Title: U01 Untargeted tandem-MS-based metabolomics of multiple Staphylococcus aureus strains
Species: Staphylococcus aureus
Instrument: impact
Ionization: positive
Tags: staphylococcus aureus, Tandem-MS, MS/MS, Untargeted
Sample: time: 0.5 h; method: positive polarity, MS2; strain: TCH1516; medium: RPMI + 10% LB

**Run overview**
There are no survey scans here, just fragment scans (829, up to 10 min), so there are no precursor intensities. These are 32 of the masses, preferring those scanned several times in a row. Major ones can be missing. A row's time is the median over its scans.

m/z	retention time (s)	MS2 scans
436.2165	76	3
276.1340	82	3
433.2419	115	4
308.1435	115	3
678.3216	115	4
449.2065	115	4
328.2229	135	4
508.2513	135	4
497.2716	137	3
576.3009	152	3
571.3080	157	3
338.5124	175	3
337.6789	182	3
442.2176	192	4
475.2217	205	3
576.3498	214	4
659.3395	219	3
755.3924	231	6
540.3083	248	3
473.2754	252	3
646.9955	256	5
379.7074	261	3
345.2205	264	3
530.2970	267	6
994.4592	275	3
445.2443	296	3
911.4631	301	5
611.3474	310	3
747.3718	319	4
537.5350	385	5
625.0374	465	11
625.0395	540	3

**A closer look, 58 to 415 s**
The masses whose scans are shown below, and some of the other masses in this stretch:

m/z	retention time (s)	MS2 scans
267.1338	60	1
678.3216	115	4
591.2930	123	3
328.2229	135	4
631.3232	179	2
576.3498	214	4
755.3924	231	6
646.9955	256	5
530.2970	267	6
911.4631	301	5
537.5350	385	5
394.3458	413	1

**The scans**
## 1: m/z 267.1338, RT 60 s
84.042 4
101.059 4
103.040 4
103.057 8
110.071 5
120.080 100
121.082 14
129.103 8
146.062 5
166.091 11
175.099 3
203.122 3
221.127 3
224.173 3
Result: Likely formula C13H18N2O4 ([M+H]+, ion C13H19N2O4+). Estimated probability 0.83. Class: Carboxylic acids and derivatives.
Fragment ions: 120.080: C8H10N+ loss of C5H9NO4; 129.103: C6H13N2O+ loss of C7H6O3

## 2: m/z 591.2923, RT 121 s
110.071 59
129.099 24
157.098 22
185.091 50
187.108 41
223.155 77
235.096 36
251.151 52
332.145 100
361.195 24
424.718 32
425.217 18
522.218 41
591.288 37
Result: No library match. Formula: undetermined.

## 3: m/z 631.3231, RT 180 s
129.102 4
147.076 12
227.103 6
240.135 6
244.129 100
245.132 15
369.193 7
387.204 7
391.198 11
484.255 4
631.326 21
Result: Likely formula C26H46N8O8S ([M+H]+, ion C26H47N8O8S+). This scan alone may not settle the call. Estimated probability 0.89.
Fragment ions: 129.102: C6H13N2O+; 147.076: C5H11N2O3+; 631.326: precursor

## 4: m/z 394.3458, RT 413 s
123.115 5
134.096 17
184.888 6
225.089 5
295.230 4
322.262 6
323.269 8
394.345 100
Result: [M+H]+ of C28H43N, probably DODPA, CC(C)(C)CC(C)(C)c1ccc(Nc2ccc(C(C)(C)CC(C)(C)C)cc2)cc1. This scan alone may not settle the call. Estimated probability 0.78.
Candidates for C28H43N [M+H]+, with the chance of each: DODPA, CC(C)(C)CC(C)(C)c1ccc(Nc2ccc(C(C)(C)CC(C)(C)C)cc2)cc1, p=78%; none of these, p=22%
Fragment ions: 123.115: C9H15+; 134.096: C9H12N+; 323.269: C24H35+ loss of C4H9N; 394.345: precursor

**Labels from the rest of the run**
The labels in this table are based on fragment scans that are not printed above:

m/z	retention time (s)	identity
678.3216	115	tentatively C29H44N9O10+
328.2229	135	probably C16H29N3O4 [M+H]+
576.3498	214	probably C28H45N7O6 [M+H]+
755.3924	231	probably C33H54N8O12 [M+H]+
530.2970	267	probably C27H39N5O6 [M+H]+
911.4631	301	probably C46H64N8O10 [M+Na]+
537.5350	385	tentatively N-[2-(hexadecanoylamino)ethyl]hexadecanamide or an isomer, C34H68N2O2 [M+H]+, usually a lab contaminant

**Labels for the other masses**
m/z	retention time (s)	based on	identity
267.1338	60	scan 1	probably C13H18N2O4 [M+H]+
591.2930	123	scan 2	unknown
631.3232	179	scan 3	probably C26H46N8O8S [M+H]+
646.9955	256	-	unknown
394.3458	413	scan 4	likely DODPA, C28H43N [M+H]+, usually a lab contaminant